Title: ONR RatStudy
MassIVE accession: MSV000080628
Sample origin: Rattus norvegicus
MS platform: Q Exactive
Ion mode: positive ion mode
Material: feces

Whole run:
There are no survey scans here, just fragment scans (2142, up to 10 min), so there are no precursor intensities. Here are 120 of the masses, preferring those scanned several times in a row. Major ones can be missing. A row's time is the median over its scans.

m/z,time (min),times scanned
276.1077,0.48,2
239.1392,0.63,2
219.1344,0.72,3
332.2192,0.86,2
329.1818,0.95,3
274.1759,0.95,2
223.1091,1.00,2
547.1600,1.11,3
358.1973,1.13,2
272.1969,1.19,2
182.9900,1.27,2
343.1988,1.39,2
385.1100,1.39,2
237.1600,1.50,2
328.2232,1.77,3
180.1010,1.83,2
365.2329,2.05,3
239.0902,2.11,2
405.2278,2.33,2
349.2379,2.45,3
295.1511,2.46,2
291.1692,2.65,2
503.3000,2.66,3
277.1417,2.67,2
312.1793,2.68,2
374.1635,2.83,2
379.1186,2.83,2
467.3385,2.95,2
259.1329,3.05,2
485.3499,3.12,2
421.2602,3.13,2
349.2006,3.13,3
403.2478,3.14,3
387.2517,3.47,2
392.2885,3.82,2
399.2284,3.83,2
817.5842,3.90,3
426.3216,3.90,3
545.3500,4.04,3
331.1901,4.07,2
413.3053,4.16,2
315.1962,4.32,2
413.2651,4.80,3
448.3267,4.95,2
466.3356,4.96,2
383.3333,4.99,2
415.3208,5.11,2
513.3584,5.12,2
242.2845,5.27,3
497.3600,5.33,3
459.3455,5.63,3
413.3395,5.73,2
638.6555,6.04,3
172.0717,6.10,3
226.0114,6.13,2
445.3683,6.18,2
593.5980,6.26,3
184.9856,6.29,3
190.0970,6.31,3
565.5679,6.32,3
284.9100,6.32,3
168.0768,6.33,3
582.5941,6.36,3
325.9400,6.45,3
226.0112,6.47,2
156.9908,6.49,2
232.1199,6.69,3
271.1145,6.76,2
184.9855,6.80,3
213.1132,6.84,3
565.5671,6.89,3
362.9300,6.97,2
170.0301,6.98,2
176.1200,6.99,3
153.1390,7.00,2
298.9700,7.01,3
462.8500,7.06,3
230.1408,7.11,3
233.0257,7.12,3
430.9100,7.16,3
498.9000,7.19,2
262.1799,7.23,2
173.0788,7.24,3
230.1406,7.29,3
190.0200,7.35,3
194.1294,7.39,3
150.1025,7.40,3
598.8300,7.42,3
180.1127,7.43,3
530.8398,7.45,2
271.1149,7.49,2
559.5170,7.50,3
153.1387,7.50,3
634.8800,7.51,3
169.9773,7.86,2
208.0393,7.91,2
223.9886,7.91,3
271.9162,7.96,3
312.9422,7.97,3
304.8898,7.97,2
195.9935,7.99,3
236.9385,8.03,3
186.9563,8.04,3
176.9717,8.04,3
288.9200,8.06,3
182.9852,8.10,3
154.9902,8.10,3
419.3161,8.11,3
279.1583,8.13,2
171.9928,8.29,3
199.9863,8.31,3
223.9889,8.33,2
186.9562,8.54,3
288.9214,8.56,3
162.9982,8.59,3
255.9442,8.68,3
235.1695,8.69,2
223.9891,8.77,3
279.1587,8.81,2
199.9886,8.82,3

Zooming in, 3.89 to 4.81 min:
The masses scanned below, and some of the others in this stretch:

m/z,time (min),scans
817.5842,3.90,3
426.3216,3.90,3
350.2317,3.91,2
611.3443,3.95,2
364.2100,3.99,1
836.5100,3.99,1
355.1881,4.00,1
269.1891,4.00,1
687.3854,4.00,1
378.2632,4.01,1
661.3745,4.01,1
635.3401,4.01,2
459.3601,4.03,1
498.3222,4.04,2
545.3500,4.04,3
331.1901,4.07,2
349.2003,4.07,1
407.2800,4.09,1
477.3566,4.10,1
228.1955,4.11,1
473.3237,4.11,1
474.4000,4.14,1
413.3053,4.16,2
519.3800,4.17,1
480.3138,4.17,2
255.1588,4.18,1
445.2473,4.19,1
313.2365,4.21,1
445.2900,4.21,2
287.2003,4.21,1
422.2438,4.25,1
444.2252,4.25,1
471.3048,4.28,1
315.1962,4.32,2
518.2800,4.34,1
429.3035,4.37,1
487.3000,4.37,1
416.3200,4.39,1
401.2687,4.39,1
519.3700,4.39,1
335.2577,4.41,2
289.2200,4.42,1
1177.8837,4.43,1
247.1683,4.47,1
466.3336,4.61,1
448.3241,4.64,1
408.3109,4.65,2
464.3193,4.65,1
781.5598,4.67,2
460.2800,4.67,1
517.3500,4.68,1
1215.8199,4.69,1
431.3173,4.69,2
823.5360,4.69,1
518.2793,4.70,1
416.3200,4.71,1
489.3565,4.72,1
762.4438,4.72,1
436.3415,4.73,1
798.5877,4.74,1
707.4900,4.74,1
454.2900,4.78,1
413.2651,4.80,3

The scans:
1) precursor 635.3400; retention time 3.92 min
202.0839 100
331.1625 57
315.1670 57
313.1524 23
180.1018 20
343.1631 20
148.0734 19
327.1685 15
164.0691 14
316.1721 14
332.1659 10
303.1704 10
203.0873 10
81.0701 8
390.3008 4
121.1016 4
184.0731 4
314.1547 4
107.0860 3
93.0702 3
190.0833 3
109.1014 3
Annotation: Likely formula C33H48N4O7 ([M+Na]+, ion C33H48N4NaO7+). Confidence 0.80. Class: Tetrapyrroles and derivatives.
Assigned peaks: 81.0701 C6H9+; 121.1016 C9H13+; 148.0734 C7H11NNaO+; 164.0691 C7H11NNaO2+; 180.1018 C10H14NO2+; 202.0839 C10H13NNaO2+; 390.3008 C24H40NO3+

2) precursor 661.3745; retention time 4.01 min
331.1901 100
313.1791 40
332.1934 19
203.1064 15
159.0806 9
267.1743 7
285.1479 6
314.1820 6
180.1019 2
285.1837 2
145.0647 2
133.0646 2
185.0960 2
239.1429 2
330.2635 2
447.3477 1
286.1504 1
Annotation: Ion formula C40H53O8+; adduct and structure open. Confidence 0.97.
Assigned peaks: 159.0806 C11H11O+; 203.1064 C13H15O2+; 267.1743 C19H23O+; 285.1479 C18H21O3+; 313.1791 C20H25O3+; 331.1901 C20H27O4+

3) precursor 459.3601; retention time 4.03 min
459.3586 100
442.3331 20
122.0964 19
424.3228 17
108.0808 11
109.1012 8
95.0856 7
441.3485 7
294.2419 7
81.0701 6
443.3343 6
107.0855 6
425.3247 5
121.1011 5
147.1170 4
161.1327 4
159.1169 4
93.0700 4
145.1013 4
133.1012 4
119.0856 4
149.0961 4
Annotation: Losses from the precursor: NH3 to 442.3331, H2O to 441.3485, H2O + NH3 to 424.3228. Tentative formulas, best first: C28H47N2O3+ 0.81. The first would be C28H46N2O3 as [M+H]+. If C28H47N2O3+: peaks explained: 442.3331 C28H44NO3+, 441.3485 C28H45N2O2+, 424.3228 C28H42NO2+, 294.2419 C18H32NO2+, 161.1327 C12H17+, 159.1169 C12H15+, 149.0961 C10H13O+, 147.1170 C11H15+, 145.1013 C11H13+, 133.1012 C10H13+, 122.0964 C8H12N+, 121.1011 C9H13+, 119.0856 C9H11+, 109.1012 C8H13+, 108.0808 C7H10N+, 107.0855 C8H11+, 95.0856 C7H11+, 93.0700 C7H9+, 81.0701 C6H9+. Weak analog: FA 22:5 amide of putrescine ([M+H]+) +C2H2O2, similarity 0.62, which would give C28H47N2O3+.

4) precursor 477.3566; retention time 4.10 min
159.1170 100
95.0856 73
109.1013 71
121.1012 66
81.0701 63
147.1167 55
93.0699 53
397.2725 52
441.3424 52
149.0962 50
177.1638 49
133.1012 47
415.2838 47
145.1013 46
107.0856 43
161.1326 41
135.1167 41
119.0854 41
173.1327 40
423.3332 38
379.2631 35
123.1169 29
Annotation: Tentative composition C29H49O5+. Another ion of the same compound would help confirm this. Confidence 0.68.
Assigned peaks: 81.0701 C6H9+; 93.0699 C7H9+; 95.0856 C7H11+; 107.0856 C8H11+; 109.1013 C8H13+; 119.0854 C9H11+; 121.1012 C9H13+; 123.1169 C9H15+; 133.1012 C10H13+; 135.1167 C10H15+; 145.1013 C11H13+; 147.1167 C11H15+; 149.0962 C10H13O+; 159.1170 C12H15+; 161.1326 C12H17+; 173.1327 C13H17+; 177.1638 C13H21+; 379.2631 C26H35O2+; 397.2725 C26H37O3+; 415.2838 C26H39O4+

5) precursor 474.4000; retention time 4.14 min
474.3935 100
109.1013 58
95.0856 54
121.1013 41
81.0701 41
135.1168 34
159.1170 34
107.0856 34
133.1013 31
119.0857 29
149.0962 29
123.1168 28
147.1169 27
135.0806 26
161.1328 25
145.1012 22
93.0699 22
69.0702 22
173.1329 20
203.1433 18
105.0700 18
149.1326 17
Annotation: Fragments with one fitting formula: 173.1329 C13H17+, 161.1328 C12H17+, 159.1170 C12H15+, 149.1326 C11H17+, 147.1169 C11H15+, 145.1012 C11H13+, 135.1168 C10H15+, 133.1013 C10H13+, 123.1168 C9H15+, 121.1013 C9H13+, 119.0857 C9H11+, 109.1013 C8H13+, 107.0856 C8H11+, 105.0700 C8H9+, 95.0856 C7H11+, 93.0699 C7H9+, 81.0701 C6H9+, 69.0702 C5H9+.

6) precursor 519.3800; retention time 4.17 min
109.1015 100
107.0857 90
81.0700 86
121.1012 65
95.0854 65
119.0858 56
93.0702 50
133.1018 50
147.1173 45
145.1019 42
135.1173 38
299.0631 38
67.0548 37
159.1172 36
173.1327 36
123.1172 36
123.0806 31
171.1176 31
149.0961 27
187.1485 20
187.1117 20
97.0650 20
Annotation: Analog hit: Euphol Acetate | CC(=O)OC1CCC2(C)C3=C(CCC2C1(C)C)C1(C)CCC(C(C)CCC=C(C)C)C1(C)CC3 | [M+Na]+ | delta +27.9949 | +CO. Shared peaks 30, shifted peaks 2. That gives C33H52O3 ([M+Na]+). The link is tentative.
Assigned peaks: 67.0548 C5H7+; 81.0700 C6H9+; 93.0702 C7H9+; 95.0854 C7H11+; 97.0650 C6H9O+; 107.0857 C8H11+; 109.1015 C8H13+; 119.0858 C9H11+; 121.1012 C9H13+; 123.0806 C8H11O+; 123.1172 C9H15+; 133.1018 C10H13+; 135.1173 C10H15+; 145.1019 C11H13+; 147.1173 C11H15+; 149.0961 C10H13O+; 159.1172 C12H15+; 171.1176 C13H15+; 173.1327 C13H17+; 187.1117 C13H15O+; 187.1485 C14H19+

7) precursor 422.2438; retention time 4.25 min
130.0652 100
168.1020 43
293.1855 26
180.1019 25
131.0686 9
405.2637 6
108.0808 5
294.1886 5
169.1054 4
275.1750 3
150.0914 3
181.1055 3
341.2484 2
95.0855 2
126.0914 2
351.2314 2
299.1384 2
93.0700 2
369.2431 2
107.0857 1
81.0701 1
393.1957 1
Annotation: Likely formula C25H31N3O3 ([M+H]+, ion C25H32N3O3+). Confidence 0.90.
Assigned peaks: 108.0808 C7H10N+; 130.0652 C9H8N+; 168.1020 C9H14NO2+; 180.1019 C10H14NO2+; 293.1855 C16H25N2O3+ loss of C9H7N

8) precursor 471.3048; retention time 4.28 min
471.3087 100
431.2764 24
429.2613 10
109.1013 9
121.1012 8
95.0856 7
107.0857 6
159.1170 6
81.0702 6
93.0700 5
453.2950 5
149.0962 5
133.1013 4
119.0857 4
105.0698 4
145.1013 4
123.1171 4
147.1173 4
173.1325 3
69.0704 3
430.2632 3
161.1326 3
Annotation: Likely formula C27H44O5 ([M+Na]+, ion C27H44NaO5+). Confidence 0.99.
Assigned peaks: 69.0704 C5H9+; 81.0702 C6H9+; 93.0700 C7H9+; 95.0856 C7H11+; 105.0698 C8H9+; 107.0857 C8H11+; 109.1013 C8H13+; 119.0857 C9H11+; 121.1012 C9H13+; 123.1171 C9H15+; 133.1013 C10H13+; 145.1013 C11H13+; 147.1173 C11H15+; 149.0962 C10H13O+; 159.1170 C12H15+; 161.1326 C12H17+; 173.1325 C13H17+; 429.2613 C24H38NaO5+ loss of C3H6; 431.2764 C24H40NaO5+ loss of C3H4; 471.3087 precursor

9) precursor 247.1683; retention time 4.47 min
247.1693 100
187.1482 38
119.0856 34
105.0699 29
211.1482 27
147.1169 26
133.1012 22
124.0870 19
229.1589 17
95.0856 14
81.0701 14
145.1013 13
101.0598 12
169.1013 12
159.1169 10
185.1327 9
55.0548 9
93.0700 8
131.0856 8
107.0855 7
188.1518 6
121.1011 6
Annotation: Ion formula C16H23O2+; adduct and structure open. Confidence 1.00.
Assigned peaks: 55.0548 C4H7+ loss of C12H16O2; 81.0701 C6H9+ loss of C10H14O2; 93.0700 C7H9+ loss of C9H14O2; 95.0856 C7H11+ loss of C9H12O2; 101.0598 C5H9O2+ loss of C11H14; 105.0699 C8H9+ loss of C8H14O2; 107.0855 C8H11+ loss of C8H12O2; 119.0856 C9H11+ loss of C7H12O2; 121.1011 C9H13+ loss of C7H10O2; 131.0856 C10H11+ loss of C6H12O2; 133.1012 C10H13+ loss of C6H10O2; 145.1013 C11H13+ loss of C5H10O2; 147.1169 C11H15+ loss of C5H8O2; 159.1169 C12H15+ loss of C4H8O2; 169.1013 C13H13+; 185.1327 C14H17+ loss of C2H6O2; 187.1482 C14H19+ loss of C2H4O2; 211.1482 C16H19+ loss of 2 H2O; 229.1589 C16H21O+ loss of H2O; 247.1693 precursor

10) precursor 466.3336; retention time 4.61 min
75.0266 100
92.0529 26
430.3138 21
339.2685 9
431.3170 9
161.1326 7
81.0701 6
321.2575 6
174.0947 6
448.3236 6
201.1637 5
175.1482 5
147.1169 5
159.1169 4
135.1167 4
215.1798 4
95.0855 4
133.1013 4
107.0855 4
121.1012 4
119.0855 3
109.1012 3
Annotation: [M+H]+ of C27H47NO3S; a weak lead is CSCCNC(=O)CCC(C)C1CCC2C3CCC4CC(O)CCC4(C)C3CC(O)C12C or something close to it. Confidence 0.52. Class: Steroids and steroid derivatives.
Assigned peaks: 75.0266 C3H7S+; 81.0701 C6H9+; 92.0529 C3H10NS+; 135.1167 C10H15+; 147.1169 C11H15+; 159.1169 C12H15+; 161.1326 C12H17+; 174.0947 C8H16NOS+; 175.1482 C13H19+; 201.1637 C15H21+; 215.1798 C16H23+; 321.2575 C24H33+; 339.2685 C24H35O+; 430.3138 C27H44NOS+ loss of 2 H2O; 448.3236 C27H46NO2S+ loss of H2O
Chance of each structure for C27H47NO3S [M+H]+: CSCCNC(=O)CCC(C)C1CCC2C3CCC4CC(O)CCC4(C)C3CC(O)C12C 43%; CSCCNC(=O)CCC(C)C1CCC2C3C(O)CC4CC(O)CCC4(C)C3CCC12C 19%; none of these 38%

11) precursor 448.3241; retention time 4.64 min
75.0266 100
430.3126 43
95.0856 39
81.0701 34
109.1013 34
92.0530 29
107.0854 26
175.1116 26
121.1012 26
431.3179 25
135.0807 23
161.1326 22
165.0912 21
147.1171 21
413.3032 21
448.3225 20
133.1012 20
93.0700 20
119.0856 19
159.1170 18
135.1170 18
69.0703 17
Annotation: Appears at about the same time as scan 10, and the two masses fit one molecule, C27H47NO3S, as [M+H]+ there and [M+H-H2O]+ here. So this ion is probably C27H46NO2S+.
Assigned peaks: 69.0703 C5H9+; 75.0266 C3H7S+; 81.0701 C6H9+; 92.0530 C3H10NS+; 93.0700 C7H9+; 95.0856 C7H11+; 107.0854 C8H11+; 109.1013 C8H13+; 119.0856 C9H11+; 121.1012 C9H13+; 133.1012 C10H13+; 135.0807 C9H11O+; 135.1170 C10H15+; 147.1171 C11H15+; 159.1170 C12H15+; 161.1326 C12H17+; 165.0912 C10H13O2+; 175.1116 C12H15O+; 430.3126 C27H44NOS+ loss of H2O; 448.3225 precursor

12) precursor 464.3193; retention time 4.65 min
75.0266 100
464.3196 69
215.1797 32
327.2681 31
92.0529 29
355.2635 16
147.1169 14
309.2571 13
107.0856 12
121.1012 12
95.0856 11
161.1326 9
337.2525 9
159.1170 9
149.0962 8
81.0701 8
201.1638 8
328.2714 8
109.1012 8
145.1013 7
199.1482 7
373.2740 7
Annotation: Likely formula C27H45NO3S ([M+H]+, ion C27H46NO3S+). Confidence 0.71.
Assigned peaks: 75.0266 C3H7S+; 81.0701 C6H9+; 92.0529 C3H10NS+; 95.0856 C7H11+; 107.0856 C8H11+; 109.1012 C8H13+; 121.1012 C9H13+; 145.1013 C11H13+; 147.1169 C11H15+; 149.0962 C10H13O+; 159.1170 C12H15+; 161.1326 C12H17+; 199.1482 C15H19+; 201.1638 C15H21+; 215.1797 C16H23+; 309.2571 C23H33+; 327.2681 C23H35O+ loss of C4H11NO2S; 337.2525 C24H33O+; 355.2635 C24H35O2+; 373.2740 C24H37O3+ loss of C3H9NS; 464.3196 precursor
Chance of each structure for C27H45NO3S [M+H]+: CSCCNC(=O)CCC(C)C1CCC2C3CCC4CC(O)CCC4(C)C3CC(=O)C12C (in silico) 12%; none of these 88%

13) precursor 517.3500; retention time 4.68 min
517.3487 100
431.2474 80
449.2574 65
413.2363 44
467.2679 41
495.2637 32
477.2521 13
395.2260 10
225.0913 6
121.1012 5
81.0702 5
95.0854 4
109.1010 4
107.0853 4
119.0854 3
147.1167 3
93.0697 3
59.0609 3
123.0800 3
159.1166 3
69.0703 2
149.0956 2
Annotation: Ion formula C29H50NaO6+; adduct and structure open. This scan alone may not settle the call. Some main peaks are unassigned, so the spectrum may be mixed.

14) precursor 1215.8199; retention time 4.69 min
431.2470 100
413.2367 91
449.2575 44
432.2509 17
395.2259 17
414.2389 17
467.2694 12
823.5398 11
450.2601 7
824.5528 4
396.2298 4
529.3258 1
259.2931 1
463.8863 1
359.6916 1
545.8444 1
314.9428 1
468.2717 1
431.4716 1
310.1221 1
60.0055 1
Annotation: Likely formula C30H60O11 ([2M+Na]+, ion C60H120NaO22+). Another ion of the same compound would help confirm this. Confidence 0.75.
Assigned peaks: 395.2259 C18H35O9+; 413.2367 C18H37O10+; 431.2470 C18H39O11+; 823.5398 C40H80NaO15+

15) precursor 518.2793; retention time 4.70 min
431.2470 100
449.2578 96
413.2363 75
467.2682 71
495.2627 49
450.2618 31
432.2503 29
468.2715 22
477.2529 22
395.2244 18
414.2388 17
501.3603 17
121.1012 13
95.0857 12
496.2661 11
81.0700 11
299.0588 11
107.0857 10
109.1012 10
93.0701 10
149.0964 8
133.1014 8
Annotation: Fragments with one fitting formula: 149.0964 C10H13O+, 133.1014 C10H13+, 121.1012 C9H13+, 109.1012 C8H13+, 107.0857 C8H11+, 95.0857 C7H11+, 93.0701 C7H9+, 81.0700 C6H9+. Tentative formulas, best first: C25H44NO8S+ 0.26.

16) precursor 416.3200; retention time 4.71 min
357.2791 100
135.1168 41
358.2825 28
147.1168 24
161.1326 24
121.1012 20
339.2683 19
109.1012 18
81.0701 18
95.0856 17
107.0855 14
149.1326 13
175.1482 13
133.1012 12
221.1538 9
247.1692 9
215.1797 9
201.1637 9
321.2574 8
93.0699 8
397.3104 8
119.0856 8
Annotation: Fragments with one fitting formula: 161.1326 C12H17+, 149.1326 C11H17+, 147.1168 C11H15+, 135.1168 C10H15+, 133.1012 C10H13+, 121.1012 C9H13+, 119.0856 C9H11+, 109.1012 C8H13+, 107.0855 C8H11+, 95.0856 C7H11+, 93.0699 C7H9+, 81.0701 C6H9+.

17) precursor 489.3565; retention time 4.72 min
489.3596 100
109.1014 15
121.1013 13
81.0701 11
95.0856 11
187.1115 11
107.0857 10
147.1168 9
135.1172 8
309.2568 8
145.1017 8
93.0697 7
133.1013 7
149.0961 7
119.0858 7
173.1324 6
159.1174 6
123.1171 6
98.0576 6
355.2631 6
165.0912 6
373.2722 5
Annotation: Fragments with one fitting formula: 173.1324 C13H17+, 159.1174 C12H15+, 147.1168 C11H15+, 145.1017 C11H13+, 135.1172 C10H15+, 133.1013 C10H13+, 123.1171 C9H15+, 121.1013 C9H13+, 119.0858 C9H11+, 109.1014 C8H13+, 107.0857 C8H11+, 95.0856 C7H11+, 93.0697 C7H9+, 81.0701 C6H9+.

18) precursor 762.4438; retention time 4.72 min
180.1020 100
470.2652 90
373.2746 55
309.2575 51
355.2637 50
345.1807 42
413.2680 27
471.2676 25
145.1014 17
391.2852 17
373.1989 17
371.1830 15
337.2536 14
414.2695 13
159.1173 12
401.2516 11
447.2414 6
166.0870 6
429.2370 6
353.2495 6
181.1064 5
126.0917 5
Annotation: Fragments with one fitting formula: 159.1173 C12H15+, 145.1014 C11H13+.

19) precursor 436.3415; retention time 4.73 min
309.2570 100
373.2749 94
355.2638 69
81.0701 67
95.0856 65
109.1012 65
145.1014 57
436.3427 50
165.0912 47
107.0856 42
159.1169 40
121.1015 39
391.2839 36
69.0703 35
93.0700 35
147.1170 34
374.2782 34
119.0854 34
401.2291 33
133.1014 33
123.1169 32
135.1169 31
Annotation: Ion formula C26H46NO4+; adduct and structure open. Confidence 0.98.
Assigned peaks: 69.0703 C5H9+; 81.0701 C6H9+; 93.0700 C7H9+; 95.0856 C7H11+; 107.0856 C8H11+; 109.1012 C8H13+; 119.0854 C9H11+; 121.1015 C9H13+; 123.1169 C9H15+; 133.1014 C10H13+; 135.1169 C10H15+; 145.1014 C11H13+; 147.1170 C11H15+; 159.1169 C12H15+; 165.0912 C10H13O2+; 309.2570 C23H33+; 355.2638 C24H35O2+; 373.2749 C24H37O3+; 391.2839 C24H39O4+ loss of C2H7N; 436.3427 precursor

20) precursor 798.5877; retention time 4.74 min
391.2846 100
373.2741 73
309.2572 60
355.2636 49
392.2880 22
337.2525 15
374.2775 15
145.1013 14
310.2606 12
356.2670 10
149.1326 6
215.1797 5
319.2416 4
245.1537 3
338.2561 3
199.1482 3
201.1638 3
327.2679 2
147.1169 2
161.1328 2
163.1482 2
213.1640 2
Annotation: Likely 12-Ketolithocholic acid, CC(CCC(=O)O)C1CCC2C3CCC4CC(O)CCC4(C)C3CC(=O)C12C or a close isomer (C24H38O4, [2M+NH4]+). Confidence 0.77. Class: Steroids and steroid derivatives. Another ion of the same compound would help confirm this.
Assigned peaks: 145.1013 C11H13+; 149.1326 C11H17+; 215.1797 C16H23+; 309.2572 C23H33+; 319.2416 C24H31+; 337.2525 C24H33O+; 355.2636 C24H35O2+; 373.2741 C24H37O3+; 391.2846 C24H39O4+

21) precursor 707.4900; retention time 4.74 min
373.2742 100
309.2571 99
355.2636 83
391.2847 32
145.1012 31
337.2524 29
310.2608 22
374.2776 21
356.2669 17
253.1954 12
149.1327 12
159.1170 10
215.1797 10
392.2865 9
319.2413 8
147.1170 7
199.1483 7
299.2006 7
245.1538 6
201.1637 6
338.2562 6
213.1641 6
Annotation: Fragments with one fitting formula: 159.1170 C12H15+, 149.1327 C11H17+, 147.1170 C11H15+, 145.1012 C11H13+.

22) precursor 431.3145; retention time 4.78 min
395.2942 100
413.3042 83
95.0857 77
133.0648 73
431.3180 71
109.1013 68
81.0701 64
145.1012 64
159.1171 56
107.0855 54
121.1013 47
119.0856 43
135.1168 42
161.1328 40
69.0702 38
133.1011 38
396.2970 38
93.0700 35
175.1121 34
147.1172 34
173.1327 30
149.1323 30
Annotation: Ion formula C27H43O4+; adduct and structure open. Confidence 0.99.
Assigned peaks: 69.0702 C5H9+; 81.0701 C6H9+; 93.0700 C7H9+; 95.0857 C7H11+; 107.0855 C8H11+; 109.1013 C8H13+; 119.0856 C9H11+; 121.1013 C9H13+; 133.0648 C9H9O+; 133.1011 C10H13+; 135.1168 C10H15+; 145.1012 C11H13+; 147.1172 C11H15+; 149.1323 C11H17+; 159.1171 C12H15+; 161.1328 C12H17+; 173.1327 C13H17+; 175.1121 C12H15O+; 395.2942 C27H39O2+ loss of 2 H2O; 413.3042 C27H41O3+ loss of H2O; 431.3180 precursor

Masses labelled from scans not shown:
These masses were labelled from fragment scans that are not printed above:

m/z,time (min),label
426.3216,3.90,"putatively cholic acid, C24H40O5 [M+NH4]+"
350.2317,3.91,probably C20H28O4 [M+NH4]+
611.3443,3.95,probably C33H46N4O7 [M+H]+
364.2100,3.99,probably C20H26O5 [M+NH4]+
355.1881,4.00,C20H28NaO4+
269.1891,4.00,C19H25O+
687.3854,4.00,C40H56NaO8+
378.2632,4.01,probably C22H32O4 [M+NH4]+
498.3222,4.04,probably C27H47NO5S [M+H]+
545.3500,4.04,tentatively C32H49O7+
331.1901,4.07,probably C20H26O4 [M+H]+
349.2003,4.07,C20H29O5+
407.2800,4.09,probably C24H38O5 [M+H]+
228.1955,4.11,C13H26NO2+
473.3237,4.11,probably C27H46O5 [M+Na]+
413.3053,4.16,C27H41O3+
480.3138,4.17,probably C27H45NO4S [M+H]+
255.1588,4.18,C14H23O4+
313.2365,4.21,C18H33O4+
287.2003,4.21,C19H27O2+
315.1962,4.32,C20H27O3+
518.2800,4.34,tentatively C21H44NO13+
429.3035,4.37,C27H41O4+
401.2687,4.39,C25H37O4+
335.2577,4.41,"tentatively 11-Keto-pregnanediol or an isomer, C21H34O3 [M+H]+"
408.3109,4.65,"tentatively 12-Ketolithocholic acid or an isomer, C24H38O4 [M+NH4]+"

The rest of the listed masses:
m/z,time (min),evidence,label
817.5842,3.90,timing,probably [2M+H]+ of the molecule that gives 426.3216 (putatively cholic acid)
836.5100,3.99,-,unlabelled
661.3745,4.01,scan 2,C40H53O8+
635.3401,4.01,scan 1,probably C33H48N4O7 [M+Na]+
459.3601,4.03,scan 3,unlabelled
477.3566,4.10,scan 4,tentatively C29H49O5+
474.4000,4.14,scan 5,unlabelled
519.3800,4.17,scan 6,probably C33H52O3 [M+Na]+
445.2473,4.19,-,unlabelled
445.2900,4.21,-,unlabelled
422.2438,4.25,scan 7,probably C25H31N3O3 [M+H]+
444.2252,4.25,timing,probably [M+Na]+ of the molecule that gives 422.2438 (C25H31N3O3)
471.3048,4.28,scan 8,probably C27H44O5 [M+Na]+
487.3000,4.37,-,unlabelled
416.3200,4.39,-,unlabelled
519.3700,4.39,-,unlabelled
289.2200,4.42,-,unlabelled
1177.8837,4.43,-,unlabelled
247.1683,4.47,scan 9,C16H23O2+
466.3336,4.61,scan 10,"tentatively CSCCNC(=O)CCC(C)C1CCC2C3CCC4CC(O)CCC4(C)C3CC(O)C12C or an isomer, C27H47NO3S [M+H]+"
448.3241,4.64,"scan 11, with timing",probably [M+H-H2O]+ of the molecule that gives 466.3336 (C27H47NO3S)
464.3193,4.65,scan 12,probably C27H45NO3S [M+H]+
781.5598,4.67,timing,probably [2M+H]+ of the molecule that gives 798.5877 (likely 12-Ketolithocholic acid or an isomer)
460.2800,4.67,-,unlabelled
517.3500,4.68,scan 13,probably C29H50NaO6+ (the spectrum may be mixed)
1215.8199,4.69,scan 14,probably C30H60O11 [2M+Na]+
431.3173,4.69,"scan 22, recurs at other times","C27H43O4+ (perhaps background, or a peak's tail)"
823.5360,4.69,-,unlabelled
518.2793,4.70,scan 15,unlabelled
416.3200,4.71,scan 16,unlabelled
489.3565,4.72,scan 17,unlabelled
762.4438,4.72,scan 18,unlabelled
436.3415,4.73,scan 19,C26H46NO4+
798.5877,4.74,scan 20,"likely 12-Ketolithocholic acid or an isomer, C24H38O4 [2M+NH4]+"
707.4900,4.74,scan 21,unlabelled
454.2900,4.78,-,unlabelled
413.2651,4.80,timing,probably [M+Na]+ of the molecule that gives 798.5877 (likely 12-Ketolithocholic acid or an isomer)

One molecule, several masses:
- At 3.90 min, 2 masses probably come from one molecule, putatively cholic acid (C24H40O5): 426.3216 [M+NH4]+ and 817.5842 [2M+H]+.
- At 4.25 min, 2 masses probably come from one molecule, C25H31N3O3: 422.2438 [M+H]+ and 444.2252 [M+Na]+.
- At 4.61 min, 2 masses probably come from one molecule, tentatively CSCCNC(=O)CCC(C)C1CCC2C3CCC4CC(O)CCC4(C)C3CC(O)C12C or an isomer (C27H47NO3S): 466.3336 [M+H]+ and 448.3241 [M+H-H2O]+.
- At 4.74 min, 3 masses probably come from one molecule, likely 12-Ketolithocholic acid or an isomer (C24H38O4): 798.5877 [2M+NH4]+, 413.2651 [M+Na]+ and 781.5598 [2M+H]+.